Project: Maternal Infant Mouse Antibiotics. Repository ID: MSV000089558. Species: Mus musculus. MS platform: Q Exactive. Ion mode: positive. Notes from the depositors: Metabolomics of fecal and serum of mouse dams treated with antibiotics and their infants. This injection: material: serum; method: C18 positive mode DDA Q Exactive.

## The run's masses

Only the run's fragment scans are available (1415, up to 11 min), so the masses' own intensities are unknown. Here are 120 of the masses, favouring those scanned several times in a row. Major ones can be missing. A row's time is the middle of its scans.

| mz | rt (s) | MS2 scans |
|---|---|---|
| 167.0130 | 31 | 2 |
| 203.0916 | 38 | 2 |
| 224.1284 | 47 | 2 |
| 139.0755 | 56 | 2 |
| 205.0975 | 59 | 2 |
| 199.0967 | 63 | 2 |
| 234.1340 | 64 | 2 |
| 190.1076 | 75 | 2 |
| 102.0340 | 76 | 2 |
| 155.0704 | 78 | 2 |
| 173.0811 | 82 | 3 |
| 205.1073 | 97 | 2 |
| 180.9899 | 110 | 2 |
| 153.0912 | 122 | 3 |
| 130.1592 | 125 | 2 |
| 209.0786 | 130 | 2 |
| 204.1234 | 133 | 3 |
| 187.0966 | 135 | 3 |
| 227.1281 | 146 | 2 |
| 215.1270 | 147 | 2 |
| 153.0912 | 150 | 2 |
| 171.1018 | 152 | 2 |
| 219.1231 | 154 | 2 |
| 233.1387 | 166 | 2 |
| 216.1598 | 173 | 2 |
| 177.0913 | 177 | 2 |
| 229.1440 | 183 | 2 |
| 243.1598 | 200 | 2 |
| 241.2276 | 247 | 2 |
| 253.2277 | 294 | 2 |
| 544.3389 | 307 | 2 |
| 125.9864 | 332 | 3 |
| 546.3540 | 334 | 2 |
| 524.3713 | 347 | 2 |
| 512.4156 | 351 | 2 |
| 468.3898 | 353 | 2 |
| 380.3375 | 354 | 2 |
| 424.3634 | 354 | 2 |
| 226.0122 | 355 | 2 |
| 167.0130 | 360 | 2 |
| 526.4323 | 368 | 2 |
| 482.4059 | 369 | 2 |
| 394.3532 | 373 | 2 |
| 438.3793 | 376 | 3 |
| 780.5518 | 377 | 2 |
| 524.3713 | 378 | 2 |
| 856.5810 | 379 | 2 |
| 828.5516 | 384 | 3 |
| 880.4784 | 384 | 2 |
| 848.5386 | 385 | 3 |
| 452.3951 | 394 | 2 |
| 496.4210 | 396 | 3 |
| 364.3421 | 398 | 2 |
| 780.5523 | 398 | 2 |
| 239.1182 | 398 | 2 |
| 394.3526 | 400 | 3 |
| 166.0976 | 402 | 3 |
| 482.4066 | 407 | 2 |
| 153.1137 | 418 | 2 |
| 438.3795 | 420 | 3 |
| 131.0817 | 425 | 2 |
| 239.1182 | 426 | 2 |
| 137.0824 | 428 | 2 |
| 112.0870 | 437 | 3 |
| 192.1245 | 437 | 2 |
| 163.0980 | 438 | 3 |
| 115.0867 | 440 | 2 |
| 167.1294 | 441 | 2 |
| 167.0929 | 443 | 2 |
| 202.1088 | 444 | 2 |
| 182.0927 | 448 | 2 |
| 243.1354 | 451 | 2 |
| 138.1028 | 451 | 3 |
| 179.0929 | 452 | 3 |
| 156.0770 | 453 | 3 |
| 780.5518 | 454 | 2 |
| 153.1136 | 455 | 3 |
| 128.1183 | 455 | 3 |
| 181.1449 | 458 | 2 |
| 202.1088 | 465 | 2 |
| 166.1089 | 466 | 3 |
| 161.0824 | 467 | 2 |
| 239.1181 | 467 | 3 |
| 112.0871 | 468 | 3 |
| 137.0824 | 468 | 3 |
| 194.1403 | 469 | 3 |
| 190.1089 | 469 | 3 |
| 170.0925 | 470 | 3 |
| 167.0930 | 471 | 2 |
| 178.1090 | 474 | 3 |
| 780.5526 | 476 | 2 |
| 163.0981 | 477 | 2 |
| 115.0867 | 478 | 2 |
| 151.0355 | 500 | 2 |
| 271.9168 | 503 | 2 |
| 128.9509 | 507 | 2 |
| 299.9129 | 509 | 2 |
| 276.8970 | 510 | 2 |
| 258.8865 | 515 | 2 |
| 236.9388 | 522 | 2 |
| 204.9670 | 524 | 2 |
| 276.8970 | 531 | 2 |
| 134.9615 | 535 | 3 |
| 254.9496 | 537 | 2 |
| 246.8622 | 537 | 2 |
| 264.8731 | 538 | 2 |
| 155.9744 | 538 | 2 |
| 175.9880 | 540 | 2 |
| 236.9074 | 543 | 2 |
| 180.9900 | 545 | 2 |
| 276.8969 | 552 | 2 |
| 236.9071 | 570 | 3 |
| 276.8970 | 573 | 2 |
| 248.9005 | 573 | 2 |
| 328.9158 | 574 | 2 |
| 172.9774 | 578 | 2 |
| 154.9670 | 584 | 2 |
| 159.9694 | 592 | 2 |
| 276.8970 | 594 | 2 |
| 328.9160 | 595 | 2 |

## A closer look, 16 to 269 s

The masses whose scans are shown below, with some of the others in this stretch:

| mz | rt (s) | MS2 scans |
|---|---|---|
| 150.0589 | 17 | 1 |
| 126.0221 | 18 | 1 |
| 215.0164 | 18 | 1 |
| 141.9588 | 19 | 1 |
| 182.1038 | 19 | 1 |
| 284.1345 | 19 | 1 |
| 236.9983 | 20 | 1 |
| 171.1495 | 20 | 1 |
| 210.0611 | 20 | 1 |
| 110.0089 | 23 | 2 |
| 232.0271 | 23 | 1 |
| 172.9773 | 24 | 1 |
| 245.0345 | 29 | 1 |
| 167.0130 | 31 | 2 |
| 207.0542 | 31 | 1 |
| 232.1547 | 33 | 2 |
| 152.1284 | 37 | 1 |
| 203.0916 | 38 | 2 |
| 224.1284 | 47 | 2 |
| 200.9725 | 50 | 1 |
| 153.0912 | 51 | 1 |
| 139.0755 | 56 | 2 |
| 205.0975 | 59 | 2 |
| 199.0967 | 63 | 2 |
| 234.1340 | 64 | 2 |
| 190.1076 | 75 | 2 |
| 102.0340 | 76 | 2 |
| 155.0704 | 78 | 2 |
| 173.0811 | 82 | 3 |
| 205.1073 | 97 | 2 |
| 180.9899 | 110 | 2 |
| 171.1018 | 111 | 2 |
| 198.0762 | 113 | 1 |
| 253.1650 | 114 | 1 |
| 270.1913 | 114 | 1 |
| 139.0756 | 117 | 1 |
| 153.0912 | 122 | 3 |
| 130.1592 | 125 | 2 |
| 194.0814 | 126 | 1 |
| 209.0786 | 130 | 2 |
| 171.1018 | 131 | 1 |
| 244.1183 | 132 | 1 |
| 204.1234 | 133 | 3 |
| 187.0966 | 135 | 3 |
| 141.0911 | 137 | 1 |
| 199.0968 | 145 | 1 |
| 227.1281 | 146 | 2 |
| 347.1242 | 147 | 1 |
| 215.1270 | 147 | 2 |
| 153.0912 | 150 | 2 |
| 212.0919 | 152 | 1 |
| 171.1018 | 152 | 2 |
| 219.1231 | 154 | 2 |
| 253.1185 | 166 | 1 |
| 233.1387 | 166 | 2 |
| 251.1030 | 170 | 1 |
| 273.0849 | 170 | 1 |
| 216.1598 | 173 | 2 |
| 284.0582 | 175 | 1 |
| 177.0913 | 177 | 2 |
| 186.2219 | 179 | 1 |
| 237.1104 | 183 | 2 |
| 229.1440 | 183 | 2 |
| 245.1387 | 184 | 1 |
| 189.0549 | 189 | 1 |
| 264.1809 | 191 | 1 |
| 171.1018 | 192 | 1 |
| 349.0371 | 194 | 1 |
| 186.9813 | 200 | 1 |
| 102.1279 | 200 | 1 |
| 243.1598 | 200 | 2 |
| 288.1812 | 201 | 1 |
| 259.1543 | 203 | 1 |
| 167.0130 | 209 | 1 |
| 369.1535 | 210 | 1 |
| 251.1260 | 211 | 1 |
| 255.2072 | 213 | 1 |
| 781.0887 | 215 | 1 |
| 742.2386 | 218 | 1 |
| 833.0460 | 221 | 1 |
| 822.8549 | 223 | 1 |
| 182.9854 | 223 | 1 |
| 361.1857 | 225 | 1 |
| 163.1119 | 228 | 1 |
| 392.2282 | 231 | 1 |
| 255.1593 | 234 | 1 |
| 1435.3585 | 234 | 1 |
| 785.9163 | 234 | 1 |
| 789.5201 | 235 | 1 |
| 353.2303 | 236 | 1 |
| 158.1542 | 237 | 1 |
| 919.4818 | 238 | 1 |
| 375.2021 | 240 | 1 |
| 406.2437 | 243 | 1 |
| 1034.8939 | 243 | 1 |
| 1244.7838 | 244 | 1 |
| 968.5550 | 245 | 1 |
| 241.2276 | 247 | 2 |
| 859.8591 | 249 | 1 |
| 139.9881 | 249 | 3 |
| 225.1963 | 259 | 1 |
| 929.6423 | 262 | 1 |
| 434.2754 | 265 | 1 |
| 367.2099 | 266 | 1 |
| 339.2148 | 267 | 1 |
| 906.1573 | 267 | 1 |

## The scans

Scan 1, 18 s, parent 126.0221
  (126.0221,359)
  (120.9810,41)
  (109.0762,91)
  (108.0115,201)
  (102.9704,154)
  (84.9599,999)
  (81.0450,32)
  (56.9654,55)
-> Ion formula C2H8NO3S+; adduct and structure open. Some main peaks are unassigned, so the spectrum may be mixed.

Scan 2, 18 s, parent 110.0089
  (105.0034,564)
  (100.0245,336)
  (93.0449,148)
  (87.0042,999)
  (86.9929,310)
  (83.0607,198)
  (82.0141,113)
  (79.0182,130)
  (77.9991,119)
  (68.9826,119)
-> Likely magnesium adduct ion: MgC3H4NO2+.

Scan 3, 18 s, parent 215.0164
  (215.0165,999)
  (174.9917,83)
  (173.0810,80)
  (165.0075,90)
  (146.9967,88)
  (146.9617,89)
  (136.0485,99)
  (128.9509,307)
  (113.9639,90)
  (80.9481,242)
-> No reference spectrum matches. No confident formula.

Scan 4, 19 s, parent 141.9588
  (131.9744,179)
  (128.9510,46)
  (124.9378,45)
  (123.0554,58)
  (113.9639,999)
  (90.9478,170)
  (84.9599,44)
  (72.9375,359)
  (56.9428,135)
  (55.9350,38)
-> Likely inorganic or metal-containing ion.

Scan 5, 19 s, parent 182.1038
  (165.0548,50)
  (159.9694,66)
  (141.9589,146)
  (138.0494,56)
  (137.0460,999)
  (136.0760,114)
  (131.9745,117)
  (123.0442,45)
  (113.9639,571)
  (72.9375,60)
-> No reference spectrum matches. No confident formula. Precursor loses C2H7N to 137.0460. By mass alone: 137.0460 C5H5N4O+, 136.0760 C8H10NO+.

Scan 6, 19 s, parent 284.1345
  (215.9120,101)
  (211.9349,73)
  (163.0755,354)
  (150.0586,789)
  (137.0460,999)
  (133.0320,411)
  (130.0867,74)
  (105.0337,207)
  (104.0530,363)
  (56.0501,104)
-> Ion formula probably C10H22NO8+. Another ion of the same compound would help confirm this. Some main peaks are unassigned, so the spectrum may be mixed.

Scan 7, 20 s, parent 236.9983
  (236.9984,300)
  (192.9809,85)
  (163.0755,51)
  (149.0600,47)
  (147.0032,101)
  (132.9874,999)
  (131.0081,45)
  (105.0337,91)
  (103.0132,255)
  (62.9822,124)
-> Likely inorganic or metal-containing ion.

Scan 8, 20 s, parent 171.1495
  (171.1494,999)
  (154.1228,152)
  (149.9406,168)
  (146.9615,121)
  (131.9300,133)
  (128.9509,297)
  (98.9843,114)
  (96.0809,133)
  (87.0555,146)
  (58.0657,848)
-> Ion C9H19N2O+, likely [M+H]+ of C9H18N2O; structure open. A better scan would help confirm this.

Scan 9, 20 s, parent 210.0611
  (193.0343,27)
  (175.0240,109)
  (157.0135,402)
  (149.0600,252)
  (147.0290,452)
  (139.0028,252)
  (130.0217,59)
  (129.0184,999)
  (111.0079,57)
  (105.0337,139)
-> Assigned product ions: 175.0240 C6H7O6+, 157.0135 C6H5O5+, 147.0290 C5H7O5+, 129.0184 C5H5O4+. [M+NH4]+, C6H8O7, O=C(O)CC(O)(CC(=O)O)C(=O)O, Citric acid [level 2]

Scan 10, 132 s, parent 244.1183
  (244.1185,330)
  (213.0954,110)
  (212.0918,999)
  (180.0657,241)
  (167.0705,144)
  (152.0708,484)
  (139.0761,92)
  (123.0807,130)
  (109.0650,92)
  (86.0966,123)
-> Ion formula probably C11H18NO5+.
Ranked candidates for C11H17NO5 [M+H]+: COC(=O)C1(C(=O)OC)N=C(C)OC1C(C)C (11%); something else (89%)

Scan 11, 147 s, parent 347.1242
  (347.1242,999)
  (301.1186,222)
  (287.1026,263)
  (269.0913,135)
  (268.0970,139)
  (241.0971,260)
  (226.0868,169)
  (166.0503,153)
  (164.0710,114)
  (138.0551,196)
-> Ion C17H19N2O6+, likely [M+H]+ of C17H18N2O6; structure open.

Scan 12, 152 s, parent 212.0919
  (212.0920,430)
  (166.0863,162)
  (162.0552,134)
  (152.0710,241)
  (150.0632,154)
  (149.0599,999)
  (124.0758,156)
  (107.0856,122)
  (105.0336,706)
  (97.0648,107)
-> Ion formula C10H14NO4+; adduct and structure open.

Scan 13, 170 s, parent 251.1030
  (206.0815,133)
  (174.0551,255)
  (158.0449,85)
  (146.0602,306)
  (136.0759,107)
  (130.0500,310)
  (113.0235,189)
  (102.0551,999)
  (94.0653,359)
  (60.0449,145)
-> Fragments: 174.0551 C10H8NO2+, 146.0602 C9H8NO+, 130.0500 C5H8NO3+, 113.0235 C5H5O3+, 102.0551 C4H8NO2+, 94.0653 C6H8N+. [M+H]+ of C12H14N2O4; a weak lead is methyl 4-(2-aminophenyl)-2-formamido-4-oxobutanoate, COC(=O)C(CC(=O)c1ccccc1N)NC=O or something close to it. Likely class: Carboxylic acids and derivatives.
Ranked candidates for C12H14N2O4 [M+H]+: methyl 4-(2-aminophenyl)-2-formamido-4-oxobutanoate, COC(=O)C(CC(=O)c1ccccc1N)NC=O (34%); something else (66%)

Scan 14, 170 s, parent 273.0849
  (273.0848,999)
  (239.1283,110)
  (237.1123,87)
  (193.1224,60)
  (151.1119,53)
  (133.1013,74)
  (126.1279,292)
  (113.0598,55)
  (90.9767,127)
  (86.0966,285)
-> Comes out with scan 13, and the two masses fit one molecule, C12H14N2O4, as [M+H]+ there and [M+Na]+ here. So this ion is probably C12H14N2NaO4+.

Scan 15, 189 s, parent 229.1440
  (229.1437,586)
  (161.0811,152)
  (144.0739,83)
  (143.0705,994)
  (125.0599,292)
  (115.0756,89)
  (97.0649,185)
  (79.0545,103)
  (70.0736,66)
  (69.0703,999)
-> Fragment formulas: 143.0705 C7H11O3+, 125.0599 C7H9O2+, 115.0756 C6H11O2+, 97.0649 C6H9O+, 79.0545 C6H7+, 69.0703 C5H9+. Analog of pimelic acid (O=C(O)CCCCCC(=O)O); mass difference +68.0626, +C5H8. Likely C12H20O4, observed as [M+H]+. Treat the relationship as a lead only.

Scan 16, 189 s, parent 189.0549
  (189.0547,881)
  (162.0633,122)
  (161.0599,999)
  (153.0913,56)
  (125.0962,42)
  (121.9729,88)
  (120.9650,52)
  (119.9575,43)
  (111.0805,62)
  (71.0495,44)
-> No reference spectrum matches. Formula candidates: C11H9O3+, score 0.41. Precursor loses CO to 161.0599. By mass alone: 111.0805 C7H11O+.

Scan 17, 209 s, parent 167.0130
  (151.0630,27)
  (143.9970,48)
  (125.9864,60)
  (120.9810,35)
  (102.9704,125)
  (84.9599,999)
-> Likely inorganic or metal-containing ion.

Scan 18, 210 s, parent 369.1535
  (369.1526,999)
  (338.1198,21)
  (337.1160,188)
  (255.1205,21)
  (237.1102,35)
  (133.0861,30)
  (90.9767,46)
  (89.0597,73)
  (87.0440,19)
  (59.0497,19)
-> Ion formula probably C16H26NaO8+. A better scan would help confirm this.

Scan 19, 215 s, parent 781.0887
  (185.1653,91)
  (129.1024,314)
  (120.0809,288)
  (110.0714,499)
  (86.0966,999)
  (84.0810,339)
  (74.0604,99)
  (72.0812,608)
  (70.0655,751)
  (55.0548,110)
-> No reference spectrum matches. No confident formula. By mass alone: 110.0714 C5H8N3+, 86.0966 C5H12N+, 84.0810 C5H10N+, 72.0812 C4H10N+, 70.0655 C4H8N+.

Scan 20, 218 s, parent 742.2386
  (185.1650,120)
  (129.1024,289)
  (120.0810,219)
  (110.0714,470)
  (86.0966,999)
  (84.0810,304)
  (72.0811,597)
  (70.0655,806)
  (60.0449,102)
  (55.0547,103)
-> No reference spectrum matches. No confident formula. By mass alone: 110.0714 C5H8N3+, 86.0966 C5H12N+, 84.0810 C5H10N+, 72.0811 C4H10N+, 70.0655 C4H8N+.

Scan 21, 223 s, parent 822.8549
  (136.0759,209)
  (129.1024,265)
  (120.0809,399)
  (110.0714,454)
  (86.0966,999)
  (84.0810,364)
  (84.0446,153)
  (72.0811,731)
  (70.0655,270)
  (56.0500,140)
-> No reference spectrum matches. No confident formula. By mass alone: 120.0809 C8H10N+, 110.0714 C5H8N3+, 86.0966 C5H12N+, 84.0810 C5H10N+, 72.0811 C4H10N+.

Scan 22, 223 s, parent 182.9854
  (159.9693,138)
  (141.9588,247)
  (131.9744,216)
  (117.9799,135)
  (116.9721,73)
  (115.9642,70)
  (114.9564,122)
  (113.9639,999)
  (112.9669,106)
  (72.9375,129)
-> Likely inorganic or metal-containing ion.

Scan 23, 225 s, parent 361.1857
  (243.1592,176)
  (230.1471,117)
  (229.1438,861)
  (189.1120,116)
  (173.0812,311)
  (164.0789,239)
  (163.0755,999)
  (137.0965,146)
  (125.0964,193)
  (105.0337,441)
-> Peaks explained: 229.1438 C12H21O4+, 163.0755 C10H11O2+, 105.0337 C7H5O+. Ion formula probably C17H29O8+.

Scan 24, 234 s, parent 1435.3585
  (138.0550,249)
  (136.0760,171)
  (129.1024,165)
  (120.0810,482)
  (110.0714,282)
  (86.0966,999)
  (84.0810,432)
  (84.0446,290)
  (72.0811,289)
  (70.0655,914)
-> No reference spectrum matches. No confident formula. By mass alone: 120.0810 C8H10N+, 86.0966 C5H12N+, 84.0810 C5H10N+, 84.0446 C4H6NO+, 70.0655 C4H8N+.

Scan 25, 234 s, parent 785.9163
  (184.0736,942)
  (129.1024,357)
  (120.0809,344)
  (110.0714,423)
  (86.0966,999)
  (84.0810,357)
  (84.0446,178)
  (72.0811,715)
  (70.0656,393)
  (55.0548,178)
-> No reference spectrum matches. No confident formula. By mass alone: 110.0714 C5H8N3+, 86.0966 C5H12N+, 84.0810 C5H10N+, 72.0811 C4H10N+, 70.0656 C4H8N+.

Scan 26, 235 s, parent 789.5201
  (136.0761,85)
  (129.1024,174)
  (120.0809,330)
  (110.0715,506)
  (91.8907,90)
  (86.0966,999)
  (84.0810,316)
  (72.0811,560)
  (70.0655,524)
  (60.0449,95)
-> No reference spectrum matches. No confident formula. By mass alone: 120.0809 C8H10N+, 110.0715 C5H8N3+, 86.0966 C5H12N+, 72.0811 C4H10N+, 70.0655 C4H8N+.

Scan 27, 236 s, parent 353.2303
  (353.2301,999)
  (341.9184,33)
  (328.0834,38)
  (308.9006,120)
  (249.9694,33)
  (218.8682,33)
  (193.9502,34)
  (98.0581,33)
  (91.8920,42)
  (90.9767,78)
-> Ion formula probably C18H34NaO5+. A better scan would help confirm this.

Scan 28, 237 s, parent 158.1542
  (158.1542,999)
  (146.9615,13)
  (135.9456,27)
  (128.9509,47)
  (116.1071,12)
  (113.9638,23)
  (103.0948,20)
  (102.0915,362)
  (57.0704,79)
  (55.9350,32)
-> Ion formula C9H20NO+; adduct and structure open. A better scan would help confirm this.

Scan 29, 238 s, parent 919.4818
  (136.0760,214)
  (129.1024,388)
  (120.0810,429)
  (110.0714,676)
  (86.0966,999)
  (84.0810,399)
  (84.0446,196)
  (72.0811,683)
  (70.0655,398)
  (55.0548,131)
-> Ion C48H67N6O12+, likely [2M+H]+ of C24H33N3O6; structure open. Another ion of the same compound would help confirm this.

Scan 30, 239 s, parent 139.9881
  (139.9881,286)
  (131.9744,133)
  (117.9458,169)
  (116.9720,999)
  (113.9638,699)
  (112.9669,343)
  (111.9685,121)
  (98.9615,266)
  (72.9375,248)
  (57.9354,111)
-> Likely inorganic or metal-containing ion.

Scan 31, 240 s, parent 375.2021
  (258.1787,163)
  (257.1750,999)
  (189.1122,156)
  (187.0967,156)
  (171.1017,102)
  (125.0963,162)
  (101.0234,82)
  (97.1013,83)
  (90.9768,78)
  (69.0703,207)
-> Assigned ions: 257.1750 C14H25O4+, 189.1122 C9H17O4+, 187.0967 C9H15O4+, 171.1017 C9H15O3+, 125.0963 C8H13O+, 69.0703 C5H9+. Ion C18H31O8+, likely [M+H]+ of C18H30O8; structure open.
Ranked candidates for C18H30O8 [M+H]+: CC(C)(COC(=O)CCCCCCCC(=O)O)COC(=O)CCC(=O)O (in silico) (17%); something else (83%)

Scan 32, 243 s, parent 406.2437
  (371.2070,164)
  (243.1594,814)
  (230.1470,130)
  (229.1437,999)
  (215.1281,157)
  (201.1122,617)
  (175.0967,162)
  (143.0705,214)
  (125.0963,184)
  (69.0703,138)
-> Ion C19H36NO8+, likely [M+NH4]+ of C19H32O8; structure open.

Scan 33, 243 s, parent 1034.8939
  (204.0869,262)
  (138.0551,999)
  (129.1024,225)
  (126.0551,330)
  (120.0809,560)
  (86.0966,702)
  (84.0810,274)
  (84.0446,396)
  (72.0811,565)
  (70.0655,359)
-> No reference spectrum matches. No confident formula. By mass alone: 138.0551 C7H8NO2+, 120.0809 C8H10N+, 86.0966 C5H12N+, 84.0446 C4H6NO+, 72.0811 C4H10N+.

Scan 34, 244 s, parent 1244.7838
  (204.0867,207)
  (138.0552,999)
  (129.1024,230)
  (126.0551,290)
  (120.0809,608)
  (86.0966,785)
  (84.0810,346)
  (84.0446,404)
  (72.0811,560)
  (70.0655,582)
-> Ion formula probably C60H114N3O23+.
Ranked candidates for C60H110N2O23 [M+NH4]+: Gb4Cer d18:1/16:0, CCCCCCCCCCCCCC=CC(O)C(COC1OC(CO)C(OC2OC(CO)C(OC3OC(CO)C(O)C(OC4OC(CO)C(O)C(O)C4NC(C)=O)C3O)C(O)C2O)C(O)C1O)NC(=O)CCCCCCCCCCCCCCC (15%); something else (85%)

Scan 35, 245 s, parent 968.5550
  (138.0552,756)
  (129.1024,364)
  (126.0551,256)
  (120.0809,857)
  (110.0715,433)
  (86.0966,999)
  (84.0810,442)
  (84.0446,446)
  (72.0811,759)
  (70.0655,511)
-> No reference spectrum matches. No confident formula. By mass alone: 138.0552 C7H8NO2+, 120.0809 C8H10N+, 86.0966 C5H12N+, 72.0811 C4H10N+, 70.0655 C4H8N+.

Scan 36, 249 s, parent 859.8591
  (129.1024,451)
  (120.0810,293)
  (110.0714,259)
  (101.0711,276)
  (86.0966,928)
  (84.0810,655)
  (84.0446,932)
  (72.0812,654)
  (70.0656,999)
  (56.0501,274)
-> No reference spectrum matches. No confident formula. By mass alone: 86.0966 C5H12N+, 84.0810 C5H10N+, 84.0446 C4H6NO+, 72.0812 C4H10N+, 70.0656 C4H8N+.

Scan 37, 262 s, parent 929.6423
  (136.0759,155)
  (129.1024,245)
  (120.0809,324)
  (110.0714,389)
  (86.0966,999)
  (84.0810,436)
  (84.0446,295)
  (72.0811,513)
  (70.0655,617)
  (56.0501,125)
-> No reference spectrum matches. No confident formula. By mass alone: 110.0714 C5H8N3+, 86.0966 C5H12N+, 84.0810 C5H10N+, 72.0811 C4H10N+, 70.0655 C4H8N+.

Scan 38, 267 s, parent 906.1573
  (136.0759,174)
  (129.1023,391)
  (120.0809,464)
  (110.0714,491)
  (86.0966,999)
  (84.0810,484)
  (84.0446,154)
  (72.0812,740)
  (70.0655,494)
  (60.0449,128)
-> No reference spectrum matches. No confident formula. By mass alone: 110.0714 C5H8N3+, 86.0966 C5H12N+, 84.0810 C5H10N+, 72.0812 C4H10N+, 70.0655 C4H8N+.

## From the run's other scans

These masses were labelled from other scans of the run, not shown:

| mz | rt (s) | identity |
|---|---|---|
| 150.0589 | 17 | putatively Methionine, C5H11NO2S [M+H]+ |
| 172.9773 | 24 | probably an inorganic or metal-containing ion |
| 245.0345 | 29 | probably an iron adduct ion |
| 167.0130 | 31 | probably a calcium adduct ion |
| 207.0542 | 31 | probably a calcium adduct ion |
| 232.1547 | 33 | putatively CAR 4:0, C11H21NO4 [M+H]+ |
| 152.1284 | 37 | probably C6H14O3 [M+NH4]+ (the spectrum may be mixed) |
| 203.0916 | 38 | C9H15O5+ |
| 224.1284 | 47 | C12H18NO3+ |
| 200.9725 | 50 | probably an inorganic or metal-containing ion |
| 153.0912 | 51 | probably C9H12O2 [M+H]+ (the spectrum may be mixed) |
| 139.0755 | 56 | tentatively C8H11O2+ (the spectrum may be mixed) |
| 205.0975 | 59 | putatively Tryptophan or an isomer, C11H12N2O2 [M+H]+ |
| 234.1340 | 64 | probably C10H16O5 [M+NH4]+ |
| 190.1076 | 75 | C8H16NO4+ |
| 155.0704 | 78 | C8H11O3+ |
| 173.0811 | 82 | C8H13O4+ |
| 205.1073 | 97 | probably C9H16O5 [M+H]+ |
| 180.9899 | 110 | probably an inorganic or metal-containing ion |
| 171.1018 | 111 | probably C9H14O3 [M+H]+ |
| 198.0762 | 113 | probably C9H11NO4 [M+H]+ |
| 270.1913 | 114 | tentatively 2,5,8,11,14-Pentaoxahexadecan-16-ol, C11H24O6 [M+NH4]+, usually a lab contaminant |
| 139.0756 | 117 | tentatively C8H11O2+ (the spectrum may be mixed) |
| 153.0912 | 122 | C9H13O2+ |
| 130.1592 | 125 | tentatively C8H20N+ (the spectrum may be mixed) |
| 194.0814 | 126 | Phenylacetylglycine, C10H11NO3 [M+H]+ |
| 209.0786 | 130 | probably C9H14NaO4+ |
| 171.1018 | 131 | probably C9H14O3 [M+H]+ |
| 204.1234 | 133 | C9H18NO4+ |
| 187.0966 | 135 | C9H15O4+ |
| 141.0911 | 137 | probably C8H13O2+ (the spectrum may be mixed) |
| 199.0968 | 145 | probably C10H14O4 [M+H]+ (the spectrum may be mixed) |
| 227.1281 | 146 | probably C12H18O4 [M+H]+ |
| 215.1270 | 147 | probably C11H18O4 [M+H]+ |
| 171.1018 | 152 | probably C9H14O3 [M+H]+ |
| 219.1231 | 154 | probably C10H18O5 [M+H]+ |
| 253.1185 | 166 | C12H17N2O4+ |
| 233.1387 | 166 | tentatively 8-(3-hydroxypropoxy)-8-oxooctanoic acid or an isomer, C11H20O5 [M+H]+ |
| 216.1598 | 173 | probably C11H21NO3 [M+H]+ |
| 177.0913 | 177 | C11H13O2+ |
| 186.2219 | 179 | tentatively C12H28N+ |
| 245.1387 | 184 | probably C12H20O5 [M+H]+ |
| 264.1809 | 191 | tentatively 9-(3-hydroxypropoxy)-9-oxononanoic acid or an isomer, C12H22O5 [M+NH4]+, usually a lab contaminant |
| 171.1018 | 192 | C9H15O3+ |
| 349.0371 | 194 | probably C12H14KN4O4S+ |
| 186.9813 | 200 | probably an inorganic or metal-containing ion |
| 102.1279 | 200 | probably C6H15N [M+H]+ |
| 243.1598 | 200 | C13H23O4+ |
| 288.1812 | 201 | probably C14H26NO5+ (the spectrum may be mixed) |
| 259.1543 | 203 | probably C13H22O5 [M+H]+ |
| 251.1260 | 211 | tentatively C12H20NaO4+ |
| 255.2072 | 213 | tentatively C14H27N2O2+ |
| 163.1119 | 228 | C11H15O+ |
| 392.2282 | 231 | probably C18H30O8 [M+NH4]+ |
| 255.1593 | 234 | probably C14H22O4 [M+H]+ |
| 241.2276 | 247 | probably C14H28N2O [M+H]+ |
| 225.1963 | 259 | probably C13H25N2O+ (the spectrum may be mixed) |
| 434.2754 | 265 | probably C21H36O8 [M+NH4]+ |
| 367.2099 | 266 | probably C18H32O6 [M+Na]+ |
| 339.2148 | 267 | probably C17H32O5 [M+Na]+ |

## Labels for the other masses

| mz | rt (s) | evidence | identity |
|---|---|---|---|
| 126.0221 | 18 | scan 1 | probably C2H8NO3S+ (the spectrum may be mixed) |
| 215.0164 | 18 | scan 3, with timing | probably [M+Na]+ of the molecule that gives 210.0611 (putatively Citric acid) |
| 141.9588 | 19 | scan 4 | probably an inorganic or metal-containing ion |
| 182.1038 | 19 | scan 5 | not assigned |
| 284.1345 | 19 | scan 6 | tentatively C10H22NO8+ (the spectrum may be mixed) |
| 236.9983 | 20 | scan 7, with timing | probably [M+2Na-H]+ of the molecule that gives 210.0611 (putatively Citric acid) |
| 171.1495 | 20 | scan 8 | probably C9H18N2O [M+H]+ |
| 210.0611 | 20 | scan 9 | putatively Citric acid, C6H8O7 [M+NH4]+ |
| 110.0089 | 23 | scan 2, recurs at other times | probably a magnesium adduct ion (perhaps background, or a peak's tail) |
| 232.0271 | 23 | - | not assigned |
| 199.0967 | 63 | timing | probably [M+H-H2O]+ of the molecule that gives 234.1340 (C10H16O5) |
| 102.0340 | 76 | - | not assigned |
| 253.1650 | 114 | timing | probably [M+H]+ of the molecule that gives 270.1913 (tentatively 2,5,8,11,14-Pentaoxahexadecan-16-ol), usually a lab contaminant |
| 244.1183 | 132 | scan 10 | tentatively C11H18NO5+ |
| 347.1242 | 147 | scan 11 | probably C17H18N2O6 [M+H]+ |
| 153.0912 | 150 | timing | probably [M+H-H2O]+ of the molecule that gives 171.1018 (C9H14O3) |
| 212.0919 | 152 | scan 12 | C10H14NO4+ |
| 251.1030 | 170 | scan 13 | tentatively methyl 4-(2-aminophenyl)-2-formamido-4-oxobutanoate or an isomer, C12H14N2O4 [M+H]+ |
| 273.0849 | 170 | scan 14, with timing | probably [M+Na]+ of the molecule that gives 251.1030 (C12H14N2O4) |
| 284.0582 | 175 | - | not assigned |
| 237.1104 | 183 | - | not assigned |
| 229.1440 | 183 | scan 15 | probably C12H20O4 [M+H]+ |
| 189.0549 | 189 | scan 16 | not assigned |
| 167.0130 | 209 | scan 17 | probably an inorganic or metal-containing ion |
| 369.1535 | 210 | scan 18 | tentatively C16H26NaO8+ |
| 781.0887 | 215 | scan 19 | not assigned |
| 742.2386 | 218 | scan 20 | not assigned |
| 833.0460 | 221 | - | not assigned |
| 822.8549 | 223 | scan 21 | not assigned |
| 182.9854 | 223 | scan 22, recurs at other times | probably an inorganic or metal-containing ion (perhaps background, or a peak's tail) |
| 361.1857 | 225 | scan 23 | tentatively C17H29O8+ |
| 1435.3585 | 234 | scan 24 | not assigned |
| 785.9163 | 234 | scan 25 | not assigned |
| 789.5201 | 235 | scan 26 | not assigned |
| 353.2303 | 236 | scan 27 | tentatively C18H34NaO5+ |
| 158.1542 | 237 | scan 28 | probably C9H20NO+ |
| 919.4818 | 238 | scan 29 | probably C24H33N3O6 [2M+H]+ |
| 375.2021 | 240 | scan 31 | probably C18H30O8 [M+H]+ |
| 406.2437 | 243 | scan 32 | probably C19H32O8 [M+NH4]+ |
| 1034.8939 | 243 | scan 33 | not assigned |
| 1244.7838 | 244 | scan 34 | tentatively C60H114N3O23+ |
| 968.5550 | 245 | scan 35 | not assigned |
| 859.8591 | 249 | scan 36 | not assigned |
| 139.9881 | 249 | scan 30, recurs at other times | probably an inorganic or metal-containing ion (perhaps background, or a peak's tail) |
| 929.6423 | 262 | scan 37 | not assigned |
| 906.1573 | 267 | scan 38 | not assigned |

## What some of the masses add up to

- At 20 s, 3 masses probably come from one molecule, putatively Citric acid (C6H8O7): 210.0611 [M+NH4]+, 215.0164 [M+Na]+ and 236.9983 [M+2Na-H]+.
- At 64 s, 2 masses probably come from one molecule, C10H16O5: 234.1340 [M+NH4]+ and 199.0967 [M+H-H2O]+.
- At 114 s, 2 masses probably come from one molecule, tentatively 2,5,8,11,14-Pentaoxahexadecan-16-ol (C11H24O6), usually a lab contaminant: 270.1913 [M+NH4]+ and 253.1650 [M+H]+.
- At 152 s, 2 masses probably come from one molecule, C9H14O3: 171.1018 [M+H]+ and 153.0912 [M+H-H2O]+.
- At 170 s, 2 masses probably come from one molecule, tentatively methyl 4-(2-aminophenyl)-2-formamido-4-oxobutanoate or an isomer (C12H14N2O4): 251.1030 [M+H]+ and 273.0849 [M+Na]+.